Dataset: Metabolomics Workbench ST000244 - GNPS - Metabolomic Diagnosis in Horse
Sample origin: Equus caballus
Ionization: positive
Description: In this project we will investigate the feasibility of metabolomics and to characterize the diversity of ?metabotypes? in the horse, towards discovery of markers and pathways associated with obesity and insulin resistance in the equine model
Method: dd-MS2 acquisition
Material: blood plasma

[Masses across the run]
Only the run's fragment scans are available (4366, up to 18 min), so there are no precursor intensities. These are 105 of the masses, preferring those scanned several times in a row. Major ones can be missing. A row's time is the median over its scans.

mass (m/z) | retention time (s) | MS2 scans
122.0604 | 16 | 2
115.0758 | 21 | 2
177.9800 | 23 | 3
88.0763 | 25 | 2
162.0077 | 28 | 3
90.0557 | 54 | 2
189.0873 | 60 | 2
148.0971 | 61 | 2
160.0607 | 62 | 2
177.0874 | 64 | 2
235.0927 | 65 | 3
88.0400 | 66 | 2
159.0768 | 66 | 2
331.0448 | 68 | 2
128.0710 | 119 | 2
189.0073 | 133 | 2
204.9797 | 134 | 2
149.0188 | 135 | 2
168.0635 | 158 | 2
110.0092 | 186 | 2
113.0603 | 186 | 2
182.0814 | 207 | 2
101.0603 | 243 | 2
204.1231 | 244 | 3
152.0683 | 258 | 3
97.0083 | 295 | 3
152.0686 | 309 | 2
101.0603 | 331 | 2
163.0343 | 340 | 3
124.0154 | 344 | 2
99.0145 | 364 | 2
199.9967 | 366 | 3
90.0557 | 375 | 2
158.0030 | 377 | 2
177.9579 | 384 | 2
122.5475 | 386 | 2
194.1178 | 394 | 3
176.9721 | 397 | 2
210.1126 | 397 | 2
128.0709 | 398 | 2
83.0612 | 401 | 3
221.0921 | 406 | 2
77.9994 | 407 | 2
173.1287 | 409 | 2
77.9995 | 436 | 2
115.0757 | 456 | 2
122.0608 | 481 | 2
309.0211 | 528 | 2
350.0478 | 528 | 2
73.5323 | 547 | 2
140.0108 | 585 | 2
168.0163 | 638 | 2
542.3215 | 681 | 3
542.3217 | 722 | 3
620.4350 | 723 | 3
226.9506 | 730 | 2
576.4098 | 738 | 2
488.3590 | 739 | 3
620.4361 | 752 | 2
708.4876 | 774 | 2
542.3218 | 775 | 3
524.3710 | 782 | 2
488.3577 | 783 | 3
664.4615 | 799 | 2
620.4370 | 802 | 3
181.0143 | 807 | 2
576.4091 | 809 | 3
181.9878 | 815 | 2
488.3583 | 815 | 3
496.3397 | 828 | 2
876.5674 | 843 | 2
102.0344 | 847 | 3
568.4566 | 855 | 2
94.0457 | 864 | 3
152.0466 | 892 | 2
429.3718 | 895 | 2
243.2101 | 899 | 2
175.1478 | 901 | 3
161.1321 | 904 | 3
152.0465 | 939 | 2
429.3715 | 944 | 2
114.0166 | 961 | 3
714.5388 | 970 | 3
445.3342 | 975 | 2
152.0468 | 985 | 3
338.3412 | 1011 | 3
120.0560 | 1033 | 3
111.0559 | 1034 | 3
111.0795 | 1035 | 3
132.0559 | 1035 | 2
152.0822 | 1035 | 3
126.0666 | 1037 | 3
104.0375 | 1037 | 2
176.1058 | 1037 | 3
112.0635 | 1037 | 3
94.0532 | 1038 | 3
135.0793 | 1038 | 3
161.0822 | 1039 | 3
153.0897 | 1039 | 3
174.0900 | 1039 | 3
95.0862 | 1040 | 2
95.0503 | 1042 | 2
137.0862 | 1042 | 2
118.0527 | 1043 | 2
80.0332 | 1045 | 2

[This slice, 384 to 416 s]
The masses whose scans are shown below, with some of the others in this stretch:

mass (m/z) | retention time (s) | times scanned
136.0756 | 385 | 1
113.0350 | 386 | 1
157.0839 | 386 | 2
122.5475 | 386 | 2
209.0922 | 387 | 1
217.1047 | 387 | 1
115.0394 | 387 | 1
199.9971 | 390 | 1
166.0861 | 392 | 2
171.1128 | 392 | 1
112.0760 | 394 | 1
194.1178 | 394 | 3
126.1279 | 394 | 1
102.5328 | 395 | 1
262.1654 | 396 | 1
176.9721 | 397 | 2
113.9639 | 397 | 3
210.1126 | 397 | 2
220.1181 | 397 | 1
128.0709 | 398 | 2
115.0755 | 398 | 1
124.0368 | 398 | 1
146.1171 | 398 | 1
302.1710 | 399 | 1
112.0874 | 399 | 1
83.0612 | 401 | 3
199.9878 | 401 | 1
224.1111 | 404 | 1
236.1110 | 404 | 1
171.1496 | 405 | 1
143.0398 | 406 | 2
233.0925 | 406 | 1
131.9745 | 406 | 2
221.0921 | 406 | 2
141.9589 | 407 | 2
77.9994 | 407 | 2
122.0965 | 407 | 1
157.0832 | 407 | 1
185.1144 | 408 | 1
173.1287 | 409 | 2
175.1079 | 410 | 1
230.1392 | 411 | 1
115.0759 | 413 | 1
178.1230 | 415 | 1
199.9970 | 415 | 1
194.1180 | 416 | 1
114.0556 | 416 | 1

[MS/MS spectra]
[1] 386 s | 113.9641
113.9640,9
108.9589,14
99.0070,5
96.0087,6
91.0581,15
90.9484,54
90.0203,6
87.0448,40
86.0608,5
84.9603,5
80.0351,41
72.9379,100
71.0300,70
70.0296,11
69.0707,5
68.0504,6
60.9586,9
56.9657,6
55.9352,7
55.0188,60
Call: Likely iron adduct ion: FeC2H4NO+. This scan alone may not settle the call. Estimated probability 0.95.

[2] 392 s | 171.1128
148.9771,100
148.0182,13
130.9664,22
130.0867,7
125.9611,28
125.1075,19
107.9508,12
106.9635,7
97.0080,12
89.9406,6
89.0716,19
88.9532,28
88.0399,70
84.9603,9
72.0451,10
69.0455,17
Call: Ion formula C8H15N2O2+; adduct and structure open. Much of the strong signal is not assigned to this ion.

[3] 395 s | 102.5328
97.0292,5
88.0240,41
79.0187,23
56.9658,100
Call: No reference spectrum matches. Formula: undetermined.

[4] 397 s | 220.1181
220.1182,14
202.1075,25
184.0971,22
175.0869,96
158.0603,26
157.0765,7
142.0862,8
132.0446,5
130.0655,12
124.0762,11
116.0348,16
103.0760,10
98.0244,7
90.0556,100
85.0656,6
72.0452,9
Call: Best structure, with high confidence: pantothenic acid, CC(C)(CO)C(O)C(=O)NCCC(=O)O (C9H17NO5, [M+H]+). Estimated probability 0.95.
Ranked candidates for C9H17NO5 [M+H]+: pantothenic acid, CC(C)(CO)C(O)C(=O)NCCC(=O)O (0.95); something else (0.05)
Peaks: 72.0452 C3H6NO+; 85.0656 C5H9O+; 90.0556 C3H8NO2+; 98.0244 C4H4NO2+; 103.0760 C5H11O2+ (*C(O)C(C)(C)CO); 116.0348 C4H6NO3+ (*C(=O)NCCC(=O)O); 124.0762 C7H10NO+; 130.0655 C9H8N+; 132.0446 C8H6NO+; 142.0862 C7H12NO2+ (C2H6O3 lost); 184.0971 C9H14NO3+ (2 H2O lost); 202.1075 C9H16NO4+ (H2O lost); 220.1182 precursor

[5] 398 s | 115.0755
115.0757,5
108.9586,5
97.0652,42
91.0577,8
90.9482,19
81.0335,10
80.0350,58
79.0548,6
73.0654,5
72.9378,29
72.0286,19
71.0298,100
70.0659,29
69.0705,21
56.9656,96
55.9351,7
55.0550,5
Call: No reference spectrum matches. Formula: undetermined. Neutral losses: H2O to 97.0652, CH2O2 to 69.0705. By mass alone: 73.0654 C4H9O+, 70.0659 C4H8N+, 69.0705 C5H9+. Commonly read as 70.0659 (proline immonium), though other structures fit.

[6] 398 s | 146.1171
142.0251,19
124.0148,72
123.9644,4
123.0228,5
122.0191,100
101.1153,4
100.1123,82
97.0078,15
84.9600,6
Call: Ion formula C7H16NO2+; adduct and structure open. This scan alone may not settle the call. Much of the strong signal is not assigned to this ion.

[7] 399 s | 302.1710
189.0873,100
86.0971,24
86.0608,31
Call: C13H24N3O5+; most likely C13H23N3O5 as [M+H]+. No structure assigned. Estimated probability 1.00. Likely class: Carboxylic acids and derivatives.
Ranked candidates for C13H23N3O5 [M+H]+: CC(C)CC(N)C(=O)N1CC(O)CC1C(=O)NCC(=O)O (in silico) (0.09); CCC(C)C(N)C(=O)N1CC(O)CC1C(=O)NCC(=O)O (in silico) (0.06); something else (0.85)
Peaks: 86.0608 C4H8NO+; 86.0971 C5H12N+; 189.0873 C7H13N2O4+

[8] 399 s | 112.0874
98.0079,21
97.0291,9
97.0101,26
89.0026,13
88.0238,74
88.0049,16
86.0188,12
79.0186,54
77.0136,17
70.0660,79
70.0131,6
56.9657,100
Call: Best ion formula, uncertain: C5H10N3+. This spectrum alone may not be enough to confirm it. Much of the strong signal is not assigned to this ion.

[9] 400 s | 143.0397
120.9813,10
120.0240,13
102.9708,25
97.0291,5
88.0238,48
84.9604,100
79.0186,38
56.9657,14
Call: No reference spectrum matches. Formula: undetermined.

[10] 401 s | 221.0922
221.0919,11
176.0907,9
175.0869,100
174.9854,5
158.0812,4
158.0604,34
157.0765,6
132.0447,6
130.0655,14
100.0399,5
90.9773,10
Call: C11H13N2O3+; most likely C11H12N2O3 as [M+H]+. No structure assigned. Estimated probability 0.94.
Ranked candidates for C11H12N2O3 [M+H]+: Oxindolylalanine, NC(CC1C(=O)Nc2ccccc21)C(=O)O (0.40); O=C(O)C1CC2c3ccccc3NOC2N1 (0.04); 2-(3-amino-2-oxo-3,4-dihydro-1H-quinolin-4-yl)acetic acid, NC1C(=O)Nc2ccccc2C1CC(=O)O (0.04); O=C(O)C1CC2(O)c3ccccc3NC2N1 (0.03); something else (0.49)
Peaks: 100.0399 C4H6NO2+; 130.0655 C9H8N+ (C2H5NO3 lost); 132.0447 C8H6NO+ (C3H7NO2 lost); 157.0765 C10H9N2+ (CH2O2 + H2O lost); 158.0604 C10H8NO+ (CH5NO2 lost); 175.0869 C10H11N2O+ (CH2O2 lost); 221.0919 precursor

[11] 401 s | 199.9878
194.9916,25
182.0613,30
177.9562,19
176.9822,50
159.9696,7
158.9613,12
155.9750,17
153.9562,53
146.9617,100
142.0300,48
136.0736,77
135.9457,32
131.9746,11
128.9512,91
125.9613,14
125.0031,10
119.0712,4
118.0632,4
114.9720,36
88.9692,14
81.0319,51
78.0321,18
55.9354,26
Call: Likely inorganic or metal-containing ion. Estimated probability 0.80.

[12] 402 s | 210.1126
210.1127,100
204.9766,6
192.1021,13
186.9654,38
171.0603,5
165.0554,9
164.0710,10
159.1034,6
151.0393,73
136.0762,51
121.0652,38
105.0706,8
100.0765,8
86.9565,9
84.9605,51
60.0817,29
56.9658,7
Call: Ion formula C11H16NO3+; adduct and structure open. Estimated probability 0.90.
Peaks: 60.0817 C3H10N+; 100.0765 C5H10NO+; 105.0706 C8H9+; 121.0652 C8H9O+ (C3H7NO2 lost); 136.0762 C8H10NO+ (C3H6O2 lost); 151.0393 C8H7O3+ (C3H9N lost); 164.0710 C9H10NO2+ (C2H6O lost); 165.0554 C9H9O3+ (C2H7N lost); 192.1021 C11H14NO2+ (H2O lost); 210.1127 precursor

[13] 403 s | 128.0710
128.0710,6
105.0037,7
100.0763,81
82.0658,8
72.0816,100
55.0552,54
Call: Ion formula C6H10NO2+; adduct and structure open. Estimated probability 1.00. Likely class: Carboxylic acids and derivatives.
Ranked candidates for C6H11NO3 [M+H-H2O]+: N-Isobutyrylglycine, CC(C)C(=O)NCC(=O)O (0.06); 2-formamido-3-methylbutanoic acid, CC(C)C(NC=O)C(=O)O (0.04); something else (0.90)
Peaks: 55.0552 C4H7+ (C2H3NO2 lost); 72.0816 C4H10N+ (C2O2 lost); 82.0658 C5H8N+ (CH2O2 lost); 100.0763 C5H10NO+ (CO lost); 128.0710 precursor

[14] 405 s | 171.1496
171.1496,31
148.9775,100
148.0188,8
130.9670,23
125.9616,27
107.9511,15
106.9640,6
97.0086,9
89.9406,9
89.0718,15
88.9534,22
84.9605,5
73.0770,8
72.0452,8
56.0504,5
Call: Best ion formula, uncertain: C9H19N2O+. Much of the strong signal is not assigned to this ion.

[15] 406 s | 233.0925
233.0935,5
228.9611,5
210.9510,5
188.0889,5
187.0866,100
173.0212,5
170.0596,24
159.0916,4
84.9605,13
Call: C12H13N2O3+; most likely C12H12N2O3 as [M+H]+. No structure assigned. Estimated probability 0.86.
Ranked candidates for C12H12N2O3 [M+H]+: 2-oxospiro[1H-indole-3,4'-pyrrolidine]-2'-carboxylic acid, O=C(O)C1CC2(CN1)C(=O)Nc1ccccc12 (0.46); O=C(O)C1CCC2Nc3ccccc3C(=O)N21 (0.23); something else (0.31)
Peaks: 159.0916 C10H11N2+ (C2H2O3 lost); 170.0596 C11H8NO+ (CH5NO2 lost); 187.0866 C11H11N2O+ (CH2O2 lost); 233.0935 precursor

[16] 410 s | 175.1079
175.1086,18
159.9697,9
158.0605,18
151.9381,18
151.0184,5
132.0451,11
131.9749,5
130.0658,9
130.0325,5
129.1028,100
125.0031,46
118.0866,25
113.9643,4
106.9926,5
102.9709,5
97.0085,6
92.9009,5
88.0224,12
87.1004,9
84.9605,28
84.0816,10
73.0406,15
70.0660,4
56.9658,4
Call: C7H15N2O3+; most likely C7H14N2O3 as [M+H]+. No structure assigned. Estimated probability 0.98. Likely class: Carboxylic acids and derivatives.
Peaks: 70.0660 C4H8N+; 73.0406 C2H5N2O+; 84.0816 C5H10N+ (C2H5NO3 lost); 118.0866 C5H12NO2+ (C2H3NO lost); 129.1028 C6H13N2O+ (CH2O2 lost); 175.1086 precursor

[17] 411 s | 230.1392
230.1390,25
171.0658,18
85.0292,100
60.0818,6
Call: CAR 4:1, C11H19NO4, [M+H]+; acylcarnitine by its class-specific fragments. The chain is known only by its carbons and double bonds.
Peaks: 60.0818 C3H10N+; 85.0292 C4H5O2+; 171.0658 C8H11O4+ (C3H9N lost); 230.1390 precursor

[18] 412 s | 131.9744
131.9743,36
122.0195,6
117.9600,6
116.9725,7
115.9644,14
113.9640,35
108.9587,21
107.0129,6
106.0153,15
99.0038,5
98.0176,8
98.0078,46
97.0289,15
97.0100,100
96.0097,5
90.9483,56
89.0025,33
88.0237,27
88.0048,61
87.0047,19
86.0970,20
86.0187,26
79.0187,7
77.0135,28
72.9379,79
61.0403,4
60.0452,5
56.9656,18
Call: Likely iron adduct ion: FeC2H6NO2+. Estimated probability 0.97.

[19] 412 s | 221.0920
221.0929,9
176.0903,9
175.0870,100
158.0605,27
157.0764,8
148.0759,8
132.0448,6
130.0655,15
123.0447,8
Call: C11H13N2O3+; most likely C11H12N2O3 as [M+H]+. No structure assigned. Estimated probability 0.94.
Ranked candidates for C11H12N2O3 [M+H]+: Oxindolylalanine, NC(CC1C(=O)Nc2ccccc21)C(=O)O (0.40); O=C(O)C1CC2c3ccccc3NOC2N1 (0.04); 2-(3-amino-2-oxo-3,4-dihydro-1H-quinolin-4-yl)acetic acid, NC1C(=O)Nc2ccccc2C1CC(=O)O (0.04); O=C(O)C1CC2(O)c3ccccc3NC2N1 (0.03); something else (0.49)
Peaks: 123.0447 C7H7O2+ (C4H6N2O lost); 130.0655 C9H8N+ (C2H5NO3 lost); 132.0448 C8H6NO+ (C3H7NO2 lost); 148.0759 C9H10NO+ (C2H3NO2 lost); 157.0764 C10H9N2+ (CH2O2 + H2O lost); 158.0605 C10H8NO+ (CH5NO2 lost); 175.0870 C10H11N2O+ (CH2O2 lost); 221.0929 precursor

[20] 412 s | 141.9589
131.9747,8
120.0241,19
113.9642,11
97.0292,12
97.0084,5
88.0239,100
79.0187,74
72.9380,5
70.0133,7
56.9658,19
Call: Likely inorganic or metal-containing ion. Estimated probability 0.80.

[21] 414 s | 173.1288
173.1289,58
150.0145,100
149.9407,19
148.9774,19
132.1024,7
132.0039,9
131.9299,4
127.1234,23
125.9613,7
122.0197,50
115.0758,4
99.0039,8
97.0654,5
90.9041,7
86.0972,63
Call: C8H17N2O2+; most likely C8H16N2O2 as [M+H]+. No structure assigned. Much of the strong signal is not assigned to this ion.

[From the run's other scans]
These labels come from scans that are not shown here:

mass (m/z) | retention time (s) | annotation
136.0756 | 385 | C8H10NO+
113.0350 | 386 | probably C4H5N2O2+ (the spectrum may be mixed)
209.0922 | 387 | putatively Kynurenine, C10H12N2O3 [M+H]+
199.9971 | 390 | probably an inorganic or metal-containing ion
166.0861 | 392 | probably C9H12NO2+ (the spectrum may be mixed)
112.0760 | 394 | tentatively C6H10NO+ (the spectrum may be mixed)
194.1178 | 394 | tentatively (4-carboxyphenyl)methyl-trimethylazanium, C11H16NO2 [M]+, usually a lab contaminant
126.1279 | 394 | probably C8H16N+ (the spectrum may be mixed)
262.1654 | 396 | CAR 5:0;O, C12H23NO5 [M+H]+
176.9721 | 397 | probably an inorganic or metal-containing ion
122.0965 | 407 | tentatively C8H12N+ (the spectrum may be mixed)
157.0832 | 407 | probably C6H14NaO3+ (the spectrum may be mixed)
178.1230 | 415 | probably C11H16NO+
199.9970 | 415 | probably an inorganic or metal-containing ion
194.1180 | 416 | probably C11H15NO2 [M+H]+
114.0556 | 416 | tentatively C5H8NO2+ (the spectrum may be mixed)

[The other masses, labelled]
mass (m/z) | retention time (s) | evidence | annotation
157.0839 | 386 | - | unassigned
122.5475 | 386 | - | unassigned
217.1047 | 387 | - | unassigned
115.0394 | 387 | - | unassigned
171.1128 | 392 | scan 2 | probably C8H15N2O2+ (the spectrum may be mixed)
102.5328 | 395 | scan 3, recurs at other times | unassigned (perhaps background, or a peak's tail)
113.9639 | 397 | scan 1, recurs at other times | probably an iron adduct ion (perhaps background, or a peak's tail)
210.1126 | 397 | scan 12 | C11H16NO3+
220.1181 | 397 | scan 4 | pantothenic acid, C9H17NO5 [M+H]+
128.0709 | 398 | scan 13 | C6H10NO2+
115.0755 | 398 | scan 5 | unassigned
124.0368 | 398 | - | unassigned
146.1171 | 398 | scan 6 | probably C7H16NO2+ (the spectrum may be mixed)
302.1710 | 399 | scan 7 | probably C13H23N3O5 [M+H]+
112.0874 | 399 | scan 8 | tentatively C5H10N3+ (the spectrum may be mixed)
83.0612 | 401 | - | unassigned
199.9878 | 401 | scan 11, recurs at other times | probably an inorganic or metal-containing ion (perhaps background, or a peak's tail)
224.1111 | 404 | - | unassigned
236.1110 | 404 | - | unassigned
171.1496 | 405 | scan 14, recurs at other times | tentatively C9H19N2O+ (the spectrum may be mixed) (perhaps background, or a peak's tail)
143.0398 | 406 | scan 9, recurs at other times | unassigned (perhaps background, or a peak's tail)
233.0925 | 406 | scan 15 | probably C12H12N2O3 [M+H]+
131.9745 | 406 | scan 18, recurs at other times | probably an iron adduct ion (perhaps background, or a peak's tail)
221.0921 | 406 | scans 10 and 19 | probably C11H12N2O3 [M+H]+
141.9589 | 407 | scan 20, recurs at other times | probably an inorganic or metal-containing ion (perhaps background, or a peak's tail)
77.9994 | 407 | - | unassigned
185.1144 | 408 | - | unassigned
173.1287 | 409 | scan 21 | probably C8H16N2O2 [M+H]+ (the spectrum may be mixed)
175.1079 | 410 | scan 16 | probably C7H14N2O3 [M+H]+
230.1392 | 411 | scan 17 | CAR 4:1, C11H19NO4 [M+H]+
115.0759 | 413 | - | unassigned